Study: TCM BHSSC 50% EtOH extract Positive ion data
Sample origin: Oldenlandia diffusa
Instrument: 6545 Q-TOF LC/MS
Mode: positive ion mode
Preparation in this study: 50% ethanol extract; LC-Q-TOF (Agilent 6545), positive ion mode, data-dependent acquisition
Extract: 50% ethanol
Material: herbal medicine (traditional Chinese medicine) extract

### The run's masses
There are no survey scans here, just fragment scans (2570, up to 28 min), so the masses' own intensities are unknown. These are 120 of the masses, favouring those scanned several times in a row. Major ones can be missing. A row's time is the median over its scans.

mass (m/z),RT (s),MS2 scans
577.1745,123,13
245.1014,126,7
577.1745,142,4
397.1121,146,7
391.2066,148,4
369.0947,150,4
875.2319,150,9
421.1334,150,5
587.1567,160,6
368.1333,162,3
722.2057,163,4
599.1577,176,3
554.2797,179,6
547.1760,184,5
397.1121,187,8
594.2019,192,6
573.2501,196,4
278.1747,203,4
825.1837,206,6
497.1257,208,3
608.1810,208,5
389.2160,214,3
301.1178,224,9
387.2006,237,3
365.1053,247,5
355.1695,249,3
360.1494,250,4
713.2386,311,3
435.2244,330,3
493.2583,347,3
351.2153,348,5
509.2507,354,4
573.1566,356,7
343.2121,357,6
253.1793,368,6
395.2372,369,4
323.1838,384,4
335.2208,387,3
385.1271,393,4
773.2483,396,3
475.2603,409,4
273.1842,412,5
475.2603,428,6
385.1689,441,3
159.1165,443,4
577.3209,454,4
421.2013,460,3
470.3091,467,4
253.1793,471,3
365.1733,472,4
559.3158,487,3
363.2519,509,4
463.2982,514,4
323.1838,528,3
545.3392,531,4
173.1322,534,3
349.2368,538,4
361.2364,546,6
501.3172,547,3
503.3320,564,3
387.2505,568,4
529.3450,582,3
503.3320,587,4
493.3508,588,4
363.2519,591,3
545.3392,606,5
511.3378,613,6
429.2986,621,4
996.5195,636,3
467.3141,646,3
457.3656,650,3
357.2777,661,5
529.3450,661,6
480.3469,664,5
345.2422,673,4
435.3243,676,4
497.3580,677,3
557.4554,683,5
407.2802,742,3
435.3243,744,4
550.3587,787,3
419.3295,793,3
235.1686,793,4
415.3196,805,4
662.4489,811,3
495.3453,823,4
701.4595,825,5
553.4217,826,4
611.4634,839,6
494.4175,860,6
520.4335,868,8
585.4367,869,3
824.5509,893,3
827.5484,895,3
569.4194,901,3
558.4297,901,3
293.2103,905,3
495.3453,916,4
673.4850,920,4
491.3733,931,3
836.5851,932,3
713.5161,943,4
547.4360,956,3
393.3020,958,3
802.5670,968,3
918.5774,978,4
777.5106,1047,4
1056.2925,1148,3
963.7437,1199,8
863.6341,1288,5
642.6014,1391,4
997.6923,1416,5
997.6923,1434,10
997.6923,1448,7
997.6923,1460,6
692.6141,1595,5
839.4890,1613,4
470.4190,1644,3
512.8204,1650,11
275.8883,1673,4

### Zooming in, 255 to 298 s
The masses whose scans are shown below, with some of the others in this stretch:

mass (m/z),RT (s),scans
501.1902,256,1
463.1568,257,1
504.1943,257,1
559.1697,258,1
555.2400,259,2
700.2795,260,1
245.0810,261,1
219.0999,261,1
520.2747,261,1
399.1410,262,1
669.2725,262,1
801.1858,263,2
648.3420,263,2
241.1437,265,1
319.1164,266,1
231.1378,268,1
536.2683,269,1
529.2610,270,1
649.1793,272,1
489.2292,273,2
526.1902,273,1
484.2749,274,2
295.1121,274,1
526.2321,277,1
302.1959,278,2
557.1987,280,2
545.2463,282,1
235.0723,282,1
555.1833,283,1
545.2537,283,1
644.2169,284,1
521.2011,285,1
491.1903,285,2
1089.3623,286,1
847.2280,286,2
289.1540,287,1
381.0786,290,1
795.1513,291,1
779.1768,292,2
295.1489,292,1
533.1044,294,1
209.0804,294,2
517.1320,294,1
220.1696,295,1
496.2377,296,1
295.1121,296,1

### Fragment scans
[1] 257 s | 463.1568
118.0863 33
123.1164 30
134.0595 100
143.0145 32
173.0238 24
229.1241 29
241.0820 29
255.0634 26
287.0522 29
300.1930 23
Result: Fragments with one fitting formula: 123.1164 C9H15+, 118.0863 C5H12NO2+.

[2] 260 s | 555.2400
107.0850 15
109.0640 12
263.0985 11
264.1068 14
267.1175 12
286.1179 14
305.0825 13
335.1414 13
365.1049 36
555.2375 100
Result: Fragments with one fitting formula: 107.0850 C8H11+.

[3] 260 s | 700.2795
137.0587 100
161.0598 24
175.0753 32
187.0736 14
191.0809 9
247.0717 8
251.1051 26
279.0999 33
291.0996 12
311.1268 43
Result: Tentatively COc1cc(C2Oc3c(OC)cc(C=CCOC4OC(CO)C(O)C(O)C4O)cc3C2CO)ccc1OC1OC(CO)C(O)C(O)C1O or a related isomer (C32H42O16, [M+NH4]+). Class: 2-arylbenzofuran flavonoids.
Fragment ions: 137.0587 C8H9O2+; 161.0598 C10H9O2+; 175.0753 C11H11O2+; 187.0736 C12H11O2+; 251.1051 C17H15O2+; 279.0999 C18H15O3+; 291.0996 C19H15O3+; 311.1268 C19H19O4+

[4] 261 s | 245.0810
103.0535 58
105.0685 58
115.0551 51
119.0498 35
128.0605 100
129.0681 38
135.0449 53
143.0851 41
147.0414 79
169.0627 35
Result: Ion C14H13O4+, likely [M+H]+ of C14H12O4; structure open.
Fragment ions: 103.0535 C8H7+ (loss of C6H6O4); 105.0685 C8H9+ (loss of C6H4O4); 115.0551 C9H7+ (loss of C5H6O4); 119.0498 C8H7O+ (loss of C6H6O3); 129.0681 C10H9+ (loss of C4H4O4); 135.0449 C8H7O2+ (loss of C6H6O2); 143.0851 C11H11+ (loss of C3H2O4); 169.0627 C12H9O+ (loss of C2H4O3)

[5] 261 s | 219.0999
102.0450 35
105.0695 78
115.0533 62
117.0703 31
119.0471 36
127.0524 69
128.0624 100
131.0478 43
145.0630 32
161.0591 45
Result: Tentative composition C13H15O3+.
Candidates for C13H14O3 [M+H]+, with the chance of each: 0.12 3-naphthalen-1-yloxypropane-1,2-diol, OCC(O)COc1cccc2ccccc12; 0.88 none of these
Fragment ions: 105.0695 C8H9+ (loss of C5H6O3); 115.0533 C9H7+ (loss of C4H8O3); 117.0703 C9H9+ (loss of C4H6O3); 127.0524 C10H7+ (loss of C3H8O3); 131.0478 C9H7O+ (loss of C4H8O2); 145.0630 C10H9O+ (loss of C3H6O2); 161.0591 C10H9O2+ (loss of C3H6O)

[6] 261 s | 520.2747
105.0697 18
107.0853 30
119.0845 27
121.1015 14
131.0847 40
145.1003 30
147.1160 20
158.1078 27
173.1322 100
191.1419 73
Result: Ion C24H42NO11+, likely [M+NH4]+ of C24H38O11; structure open.
Candidates for C24H38O11 [M+NH4]+, with the chance of each: 0.10 CC(=O)C=CC1=C(C)C(OC2OC(COC3OCC(O)C(O)C3O)C(O)C(O)C2O)CCC1(C)C; 0.90 none of these
Fragment ions: 105.0697 C8H9+; 107.0853 C8H11+; 119.0845 C9H11+; 121.1015 C9H13+; 131.0847 C10H11+; 145.1003 C11H13+; 147.1160 C11H15+; 173.1322 C13H17+; 191.1419 C13H19O+

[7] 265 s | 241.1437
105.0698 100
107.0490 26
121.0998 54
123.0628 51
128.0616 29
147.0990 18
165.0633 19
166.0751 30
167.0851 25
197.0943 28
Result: Fragments with one fitting formula: 105.0698 C8H9+.

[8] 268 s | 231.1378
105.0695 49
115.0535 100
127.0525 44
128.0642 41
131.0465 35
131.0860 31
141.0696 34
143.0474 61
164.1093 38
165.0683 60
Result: Composition C15H19O2+; not identified further. Class: Prenol lipids.
Fragment ions: 105.0695 C8H9+ (loss of C7H10O2); 115.0535 C9H7+ (loss of C6H12O2); 127.0525 C10H7+ (loss of C5H12O2); 131.0860 C10H11+ (loss of C5H8O2); 141.0696 C11H9+ (loss of C4H10O2); 143.0474 C10H7O+ (loss of C5H12O); 165.0683 C13H9+

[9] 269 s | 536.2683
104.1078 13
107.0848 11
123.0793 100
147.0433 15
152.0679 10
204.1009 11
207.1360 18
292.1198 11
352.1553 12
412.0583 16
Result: Fragments with one fitting formula: 104.1078 C5H14NO+.

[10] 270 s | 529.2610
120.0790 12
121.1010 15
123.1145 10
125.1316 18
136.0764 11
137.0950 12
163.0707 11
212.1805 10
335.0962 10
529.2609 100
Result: Fragments with one fitting formula: 136.0764 C8H10NO+, 125.1316 C9H17+, 121.1010 C9H13+. Possible markers: 136.0764 (tyrosine immonium).

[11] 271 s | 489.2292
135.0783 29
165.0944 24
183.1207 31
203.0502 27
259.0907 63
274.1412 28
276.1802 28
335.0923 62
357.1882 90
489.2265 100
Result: Neutral losses: C5H8O4 to 357.1882.

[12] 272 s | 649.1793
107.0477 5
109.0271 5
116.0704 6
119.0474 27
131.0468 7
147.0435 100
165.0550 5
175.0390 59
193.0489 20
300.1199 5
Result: Tentative composition C30H33O16+.
Fragment ions: 107.0477 C7H7O+; 109.0271 C6H5O2+; 119.0474 C8H7O+; 147.0435 C9H7O2+; 165.0550 C9H9O3+; 175.0390 C10H7O3+; 193.0489 C10H9O4+

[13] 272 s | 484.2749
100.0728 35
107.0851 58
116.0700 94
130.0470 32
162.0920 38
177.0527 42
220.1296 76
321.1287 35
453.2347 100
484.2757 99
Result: Fragments with one fitting formula: 116.0700 C5H10NO2+, 107.0851 C8H11+.

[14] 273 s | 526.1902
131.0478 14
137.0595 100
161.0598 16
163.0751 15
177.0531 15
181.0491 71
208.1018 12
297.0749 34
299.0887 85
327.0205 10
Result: Tentative composition C24H32NO12+.
Candidates for C24H28O12 [M+NH4]+, with the chance of each: 0.10 Pomegralignan, COc1cc(C2Oc3c(OC)cc(C(=O)OC4OC(CO)C(O)C(O)C4O)cc3C2CO)ccc1O; 0.90 none of these
Fragment ions: 131.0478 C9H7O+; 137.0595 C8H9O2+; 161.0598 C10H9O2+; 163.0751 C10H11O2+; 177.0531 C10H9O3+; 181.0491 C9H9O4+; 299.0887 C17H15O5+

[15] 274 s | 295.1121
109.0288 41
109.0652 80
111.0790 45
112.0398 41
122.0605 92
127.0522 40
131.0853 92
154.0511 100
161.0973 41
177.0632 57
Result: Fragments with one fitting formula: 131.0853 C10H11+, 122.0605 C7H8NO+, 112.0398 C5H6NO2+, 109.0652 C7H9O+.

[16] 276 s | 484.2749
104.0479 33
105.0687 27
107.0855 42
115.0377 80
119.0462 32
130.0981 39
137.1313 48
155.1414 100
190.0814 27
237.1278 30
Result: Fragments with one fitting formula: 107.0855 C8H11+.

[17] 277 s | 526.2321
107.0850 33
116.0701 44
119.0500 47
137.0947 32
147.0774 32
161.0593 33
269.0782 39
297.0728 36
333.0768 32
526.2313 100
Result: Fragments with one fitting formula: 116.0701 C5H10NO2+, 107.0850 C8H11+.

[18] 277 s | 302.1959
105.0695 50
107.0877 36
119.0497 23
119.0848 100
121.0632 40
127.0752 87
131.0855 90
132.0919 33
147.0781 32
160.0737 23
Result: Tentative composition C15H28NO5+.
Fragment ions: 105.0695 C8H9+; 119.0497 C8H7O+; 119.0848 C9H11+; 121.0632 C8H9O+; 127.0752 C7H11O2+ (loss of C8H17NO3); 131.0855 C10H11+

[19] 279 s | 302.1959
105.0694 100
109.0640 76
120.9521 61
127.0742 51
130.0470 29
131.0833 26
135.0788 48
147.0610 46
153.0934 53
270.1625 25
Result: Tentative composition C15H28NO5+.
Fragment ions: 105.0694 C8H9+; 109.0640 C7H9O+ (loss of C8H19NO4); 127.0742 C7H11O2+ (loss of C8H17NO3); 135.0788 C9H11O+

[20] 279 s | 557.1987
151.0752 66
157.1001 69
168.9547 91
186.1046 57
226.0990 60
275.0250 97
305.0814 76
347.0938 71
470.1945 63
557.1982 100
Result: No confident match or formula.

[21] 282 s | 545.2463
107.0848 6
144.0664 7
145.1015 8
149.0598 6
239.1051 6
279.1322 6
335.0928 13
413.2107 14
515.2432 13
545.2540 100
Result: Fragments with one fitting formula: 145.1015 C11H13+.

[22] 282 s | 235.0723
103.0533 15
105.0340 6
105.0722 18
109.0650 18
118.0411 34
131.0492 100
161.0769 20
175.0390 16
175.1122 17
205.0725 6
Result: Tentative composition C11H16KO3+. Another ion of the same compound would help confirm this.
Fragment ions: 103.0533 C8H7+; 105.0340 C7H5O+; 109.0650 C7H9O+ (loss of C4H7KO2); 131.0492 C9H7O+

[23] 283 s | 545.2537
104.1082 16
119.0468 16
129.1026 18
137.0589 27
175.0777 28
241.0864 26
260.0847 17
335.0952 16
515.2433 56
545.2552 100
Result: Neutral losses: CH2O to 515.2433.

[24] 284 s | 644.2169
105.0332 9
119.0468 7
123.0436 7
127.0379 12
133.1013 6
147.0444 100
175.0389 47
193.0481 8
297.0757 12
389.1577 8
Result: Tentative composition C28H38NO16+.
Fragment ions: 105.0332 C7H5O+; 123.0436 C7H7O2+; 127.0379 C6H7O3+; 133.1013 C10H13+; 147.0444 C9H7O2+; 175.0389 C10H7O3+; 193.0481 C10H9O4+; 297.0757 C17H13O5+; 389.1577 C21H25O7+

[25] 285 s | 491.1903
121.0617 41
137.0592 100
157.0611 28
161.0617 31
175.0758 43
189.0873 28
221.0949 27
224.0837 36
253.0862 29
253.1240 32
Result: Unknown.

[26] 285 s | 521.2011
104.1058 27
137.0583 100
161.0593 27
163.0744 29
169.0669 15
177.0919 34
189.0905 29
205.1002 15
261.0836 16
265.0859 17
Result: Tentative composition C26H33O11+.
Candidates for C26H32O11 [M+H]+, with the chance of each: 0.24 Matairesinoside, COc1cc(CC2COC(=O)C2Cc2ccc(OC3OC(CO)C(O)C(O)C3O)c(OC)c2)ccc1O; 0.08 Trachelosiaside, COc1cc(CC2COC(=O)C2Cc2cc(OC)c(O)c(C3OC(CO)C(O)C(O)C3O)c2)ccc1O; 0.68 none of these
Fragment ions: 137.0583 C8H9O2+; 161.0593 C10H9O2+; 163.0744 C10H11O2+; 177.0919 C11H13O2+; 189.0905 C12H13O2+; 205.1002 C16H13+; 265.0859 C17H13O3+

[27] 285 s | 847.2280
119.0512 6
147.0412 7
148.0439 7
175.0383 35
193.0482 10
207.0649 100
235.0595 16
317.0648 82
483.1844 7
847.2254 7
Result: Ion C39H43O21+, likely [M+H]+ of C39H42O21; structure open. Class: Flavonoids.
Candidates for C39H42O21 [M+H]+, with the chance of each: 0.11 COc1cc(-c2oc3cc(O)cc(O)c3c(=O)c2OC2OC(CO)C(O)C(O)C2OC2OC(COC(=O)C=Cc3cc(OC)c(O)c(OC)c3)C(O)C(O)C2O)ccc1O (in silico); 0.09 isorhamnetin 3-(6''-(E)-sinapoylsophoroside), COc1cc(-c2oc3cc(O)cc(O)c3c(=O)c2OC2OC(COC(=O)C=Cc3cc(OC)c(O)c(OC)c3)C(O)C(O)C2OC2OC(CO)C(O)C(O)C2O)ccc1O; 0.80 none of these
Fragment ions: 175.0383 C10H7O3+; 193.0482 C10H9O4+; 207.0649 C11H11O4+; 235.0595 C12H11O5+; 317.0648 C16H13O7+; 483.1844 C23H31O11+; 847.2254 C39H43O21+ (precursor)

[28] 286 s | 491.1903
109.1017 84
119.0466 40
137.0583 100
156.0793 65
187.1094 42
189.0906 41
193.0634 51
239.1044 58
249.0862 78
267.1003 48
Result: Fragments with one fitting formula: 109.1017 C8H13+.

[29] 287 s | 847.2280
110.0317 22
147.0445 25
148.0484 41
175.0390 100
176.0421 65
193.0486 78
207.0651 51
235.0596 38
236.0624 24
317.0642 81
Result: Ion C39H43O21+, likely [M+H]+ of C39H42O21; structure open.
Candidates for C39H42O21 [M+H]+, with the chance of each: 0.29 isorhamnetin 3-(6''-(E)-sinapoylsophoroside), COc1cc(-c2oc3cc(O)cc(O)c3c(=O)c2OC2OC(COC(=O)C=Cc3cc(OC)c(O)c(OC)c3)C(O)C(O)C2OC2OC(CO)C(O)C(O)C2O)ccc1O; 0.05 COc1cc(O)c2c(=O)c(OC3OC(CO)C(O)C(O)C3OC3OC(COC(=O)C=Cc4cc(OC)c(O)c(OC)c4)C(O)C(O)C3O)c(-c3ccc(O)c(O)c3)oc2c1 (in silico); 0.66 none of these
Fragment ions: 147.0445 C9H7O2+; 175.0390 C10H7O3+; 193.0486 C10H9O4+; 207.0651 C11H11O4+; 235.0596 C12H11O5+; 317.0642 C16H13O7+

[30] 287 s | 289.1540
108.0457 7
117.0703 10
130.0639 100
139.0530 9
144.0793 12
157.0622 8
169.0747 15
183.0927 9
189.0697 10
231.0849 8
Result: Tentative composition C16H21N2O3+.
Fragment ions: 117.0703 C9H9+ (loss of C7H12N2O3); 130.0639 C9H8N+ (loss of C7H13NO3); 139.0530 C11H7+ (loss of C5H14N2O3); 144.0793 C10H10N+ (loss of C6H11NO3); 169.0747 C11H9N2+ (loss of C5H12O3); 183.0927 C12H11N2+ (loss of C4H10O3); 189.0697 C15H9+

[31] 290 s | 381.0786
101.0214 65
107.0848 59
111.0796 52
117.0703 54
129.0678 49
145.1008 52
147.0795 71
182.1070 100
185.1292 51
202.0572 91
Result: Fragments with one fitting formula: 145.1008 C11H13+, 117.0703 C9H9+.

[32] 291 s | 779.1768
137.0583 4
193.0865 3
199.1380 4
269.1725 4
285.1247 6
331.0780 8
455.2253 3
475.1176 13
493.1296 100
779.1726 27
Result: Ion C36H36NaO18+, likely [M+Na]+ of C36H36O18; structure open.
Candidates for C36H36O18 [M+Na]+, with the chance of each: 0.15 O=C(C=Cc1ccc(O)cc1)OCC1OC(Oc2c(-c3ccc(O)cc3)oc3cc(O)cc(O)c3c2=O)C(O)C(O)C1OC1OC(CO)C(O)C(O)C1O; 0.12 O=C(C=Cc1ccc(O)cc1)OCC1OC(OC2C(O)C(CO)OC(Oc3c(-c4ccc(O)cc4)oc4cc(O)cc(O)c4c3=O)C2O)C(O)C(O)C1O; 0.06 O=C(C=Cc1ccc(O)cc1)OCC1OC(OC2C(Oc3c(-c4ccc(O)cc4)oc4cc(O)cc(O)c4c3=O)OC(CO)C(O)C2O)C(O)C(O)C1O; 0.05 CC1OC(Oc2cc(O)c3c(=O)c(OC4OC(COC(=O)C=Cc5ccc(O)c(O)c5)C(O)C(O)C4O)c(-c4ccc(O)cc4)oc3c2)C(O)C(O)C1O; 0.62 none of these
Fragment ions: 137.0583 C8H9O2+; 779.1726 C36H36NaO18+ (precursor)

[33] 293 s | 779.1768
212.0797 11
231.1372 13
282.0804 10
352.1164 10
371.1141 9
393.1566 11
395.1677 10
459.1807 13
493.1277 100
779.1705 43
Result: Tentative composition C36H36NaO18+. This scan alone may not settle the call.
Candidates for C36H36O18 [M+Na]+, with the chance of each: 0.09 O=C(C=Cc1ccc(O)cc1)OCC1OC(Oc2c(-c3ccc(O)cc3)oc3cc(O)cc(O)c3c2=O)C(O)C(O)C1OC1OC(CO)C(O)C(O)C1O; 0.07 O=C(C=Cc1ccc(O)cc1)OCC1OC(OC2C(O)C(CO)OC(Oc3c(-c4ccc(O)cc4)oc4cc(O)cc(O)c4c3=O)C2O)C(O)C(O)C1O; 0.04 O=C(C=Cc1ccc(O)cc1)OCC1OC(OC2C(Oc3c(-c4ccc(O)cc4)oc4cc(O)cc(O)c4c3=O)OC(CO)C(O)C2O)C(O)C(O)C1O; 0.03 CC1OC(Oc2cc(O)c3c(=O)c(OC4OC(COC(=O)C=Cc5ccc(O)c(O)c5)C(O)C(O)C4O)c(-c4ccc(O)cc4)oc3c2)C(O)C(O)C1O; 0.77 none of these
Fragment ions: 231.1372 C15H19O2+; 779.1705 C36H36NaO18+ (precursor)

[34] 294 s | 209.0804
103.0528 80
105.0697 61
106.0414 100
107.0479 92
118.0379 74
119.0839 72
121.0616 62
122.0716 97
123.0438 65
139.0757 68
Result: Ion C11H13O4+, likely [M+H]+ of C11H12O4; structure open.
Fragment ions: 103.0528 C8H7+ (loss of C3H6O4); 105.0697 C8H9+ (loss of C3H4O4); 107.0479 C7H7O+ (loss of C4H6O3); 119.0839 C9H11+ (loss of C2H2O4); 123.0438 C7H7O2+ (loss of C4H6O2); 139.0757 C8H11O2+ (loss of C3H2O2)

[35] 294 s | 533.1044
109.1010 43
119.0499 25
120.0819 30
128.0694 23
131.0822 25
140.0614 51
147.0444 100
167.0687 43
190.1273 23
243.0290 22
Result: Fragments with one fitting formula: 109.1010 C8H13+.

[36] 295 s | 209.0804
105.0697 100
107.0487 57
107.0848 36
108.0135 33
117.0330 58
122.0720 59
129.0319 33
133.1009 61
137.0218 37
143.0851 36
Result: Ion C11H13O4+, likely [M+H]+ of C11H12O4; structure open.
Candidates for C11H12O4 [M+H]+, with the chance of each: 0.16 Sinapaldehyde, COc1cc(C=CC=O)cc(OC)c1O; 0.04 5,6-dimethoxy-3-methyl-3H-2-benzofuran-1-one, COc1cc2c(cc1OC)C(C)OC2=O; 0.04 3,4-Dimethoxycinnamic acid, COc1ccc(C=CC(=O)O)cc1OC; 0.76 none of these
Fragment ions: 105.0697 C8H9+ (loss of C3H4O4); 107.0487 C7H7O+ (loss of C4H6O3); 107.0848 C8H11+ (loss of C3H2O4); 117.0330 C8H5O+ (loss of C3H8O3); 129.0319 C9H5O+; 137.0218 C7H5O3+ (loss of C4H8O)

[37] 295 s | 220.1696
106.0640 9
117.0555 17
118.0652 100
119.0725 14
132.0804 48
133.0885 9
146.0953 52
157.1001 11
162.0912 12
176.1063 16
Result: Ion C14H22NO+, likely [M+H]+ of C14H21NO; structure open.
Fragment ions: 106.0640 C7H8N+ (loss of C7H14O); 118.0652 C8H8N+ (loss of C6H14O); 132.0804 C9H10N+ (loss of C5H12O); 146.0953 C10H12N+ (loss of C4H10O); 157.1001 C12H13+; 162.0912 C10H12NO+ (loss of C4H10); 176.1063 C11H14NO+ (loss of C3H8)

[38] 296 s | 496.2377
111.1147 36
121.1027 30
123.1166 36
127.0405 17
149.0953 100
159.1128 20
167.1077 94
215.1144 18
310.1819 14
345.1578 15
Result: Tentative composition C21H38NO12+.
Fragment ions: 123.1166 C9H15+; 149.0953 C10H13O+

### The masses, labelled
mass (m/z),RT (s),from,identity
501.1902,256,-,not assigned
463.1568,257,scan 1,not assigned
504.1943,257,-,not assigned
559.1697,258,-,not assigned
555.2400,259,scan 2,not assigned
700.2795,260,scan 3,"tentatively COc1cc(C2Oc3c(OC)cc(C=CCOC4OC(CO)C(O)C(O)C4O)cc3C2CO)ccc1OC1OC(CO)C(O)C(O)C1O or an isomer, C32H42O16 [M+NH4]+"
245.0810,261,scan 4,probably C14H12O4 [M+H]+
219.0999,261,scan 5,tentatively C13H15O3+
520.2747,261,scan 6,probably C24H38O11 [M+NH4]+
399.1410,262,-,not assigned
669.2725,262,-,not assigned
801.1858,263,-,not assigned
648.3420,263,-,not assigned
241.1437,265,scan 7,not assigned
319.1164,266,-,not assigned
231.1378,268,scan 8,C15H19O2+
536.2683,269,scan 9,not assigned
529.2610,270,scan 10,not assigned
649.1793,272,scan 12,tentatively C30H33O16+
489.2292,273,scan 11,not assigned
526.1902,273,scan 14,tentatively C24H32NO12+
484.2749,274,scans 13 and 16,not assigned
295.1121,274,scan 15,not assigned
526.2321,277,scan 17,not assigned
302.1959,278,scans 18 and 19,tentatively C15H28NO5+
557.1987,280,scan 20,not assigned
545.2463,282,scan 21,not assigned
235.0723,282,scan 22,tentatively C11H16KO3+
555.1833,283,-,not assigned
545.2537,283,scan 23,not assigned
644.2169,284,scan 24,tentatively C28H38NO16+
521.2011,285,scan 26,tentatively C26H33O11+
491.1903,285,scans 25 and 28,not assigned
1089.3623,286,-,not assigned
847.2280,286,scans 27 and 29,probably C39H42O21 [M+H]+
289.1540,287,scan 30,tentatively C16H21N2O3+
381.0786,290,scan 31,not assigned
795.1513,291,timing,probably [M+K]+ of the molecule that gives 779.1768 (C36H36O18)
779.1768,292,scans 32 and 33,probably C36H36O18 [M+Na]+
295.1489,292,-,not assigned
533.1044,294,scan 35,not assigned
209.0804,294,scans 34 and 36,probably C11H12O4 [M+H]+
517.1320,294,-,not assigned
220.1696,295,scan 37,probably C14H21NO [M+H]+
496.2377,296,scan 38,tentatively C21H38NO12+
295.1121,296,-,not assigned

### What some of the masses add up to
- At 292 s, 2 masses probably come from one molecule, C36H36O18: 779.1768 [M+Na]+ and 795.1513 [M+K]+.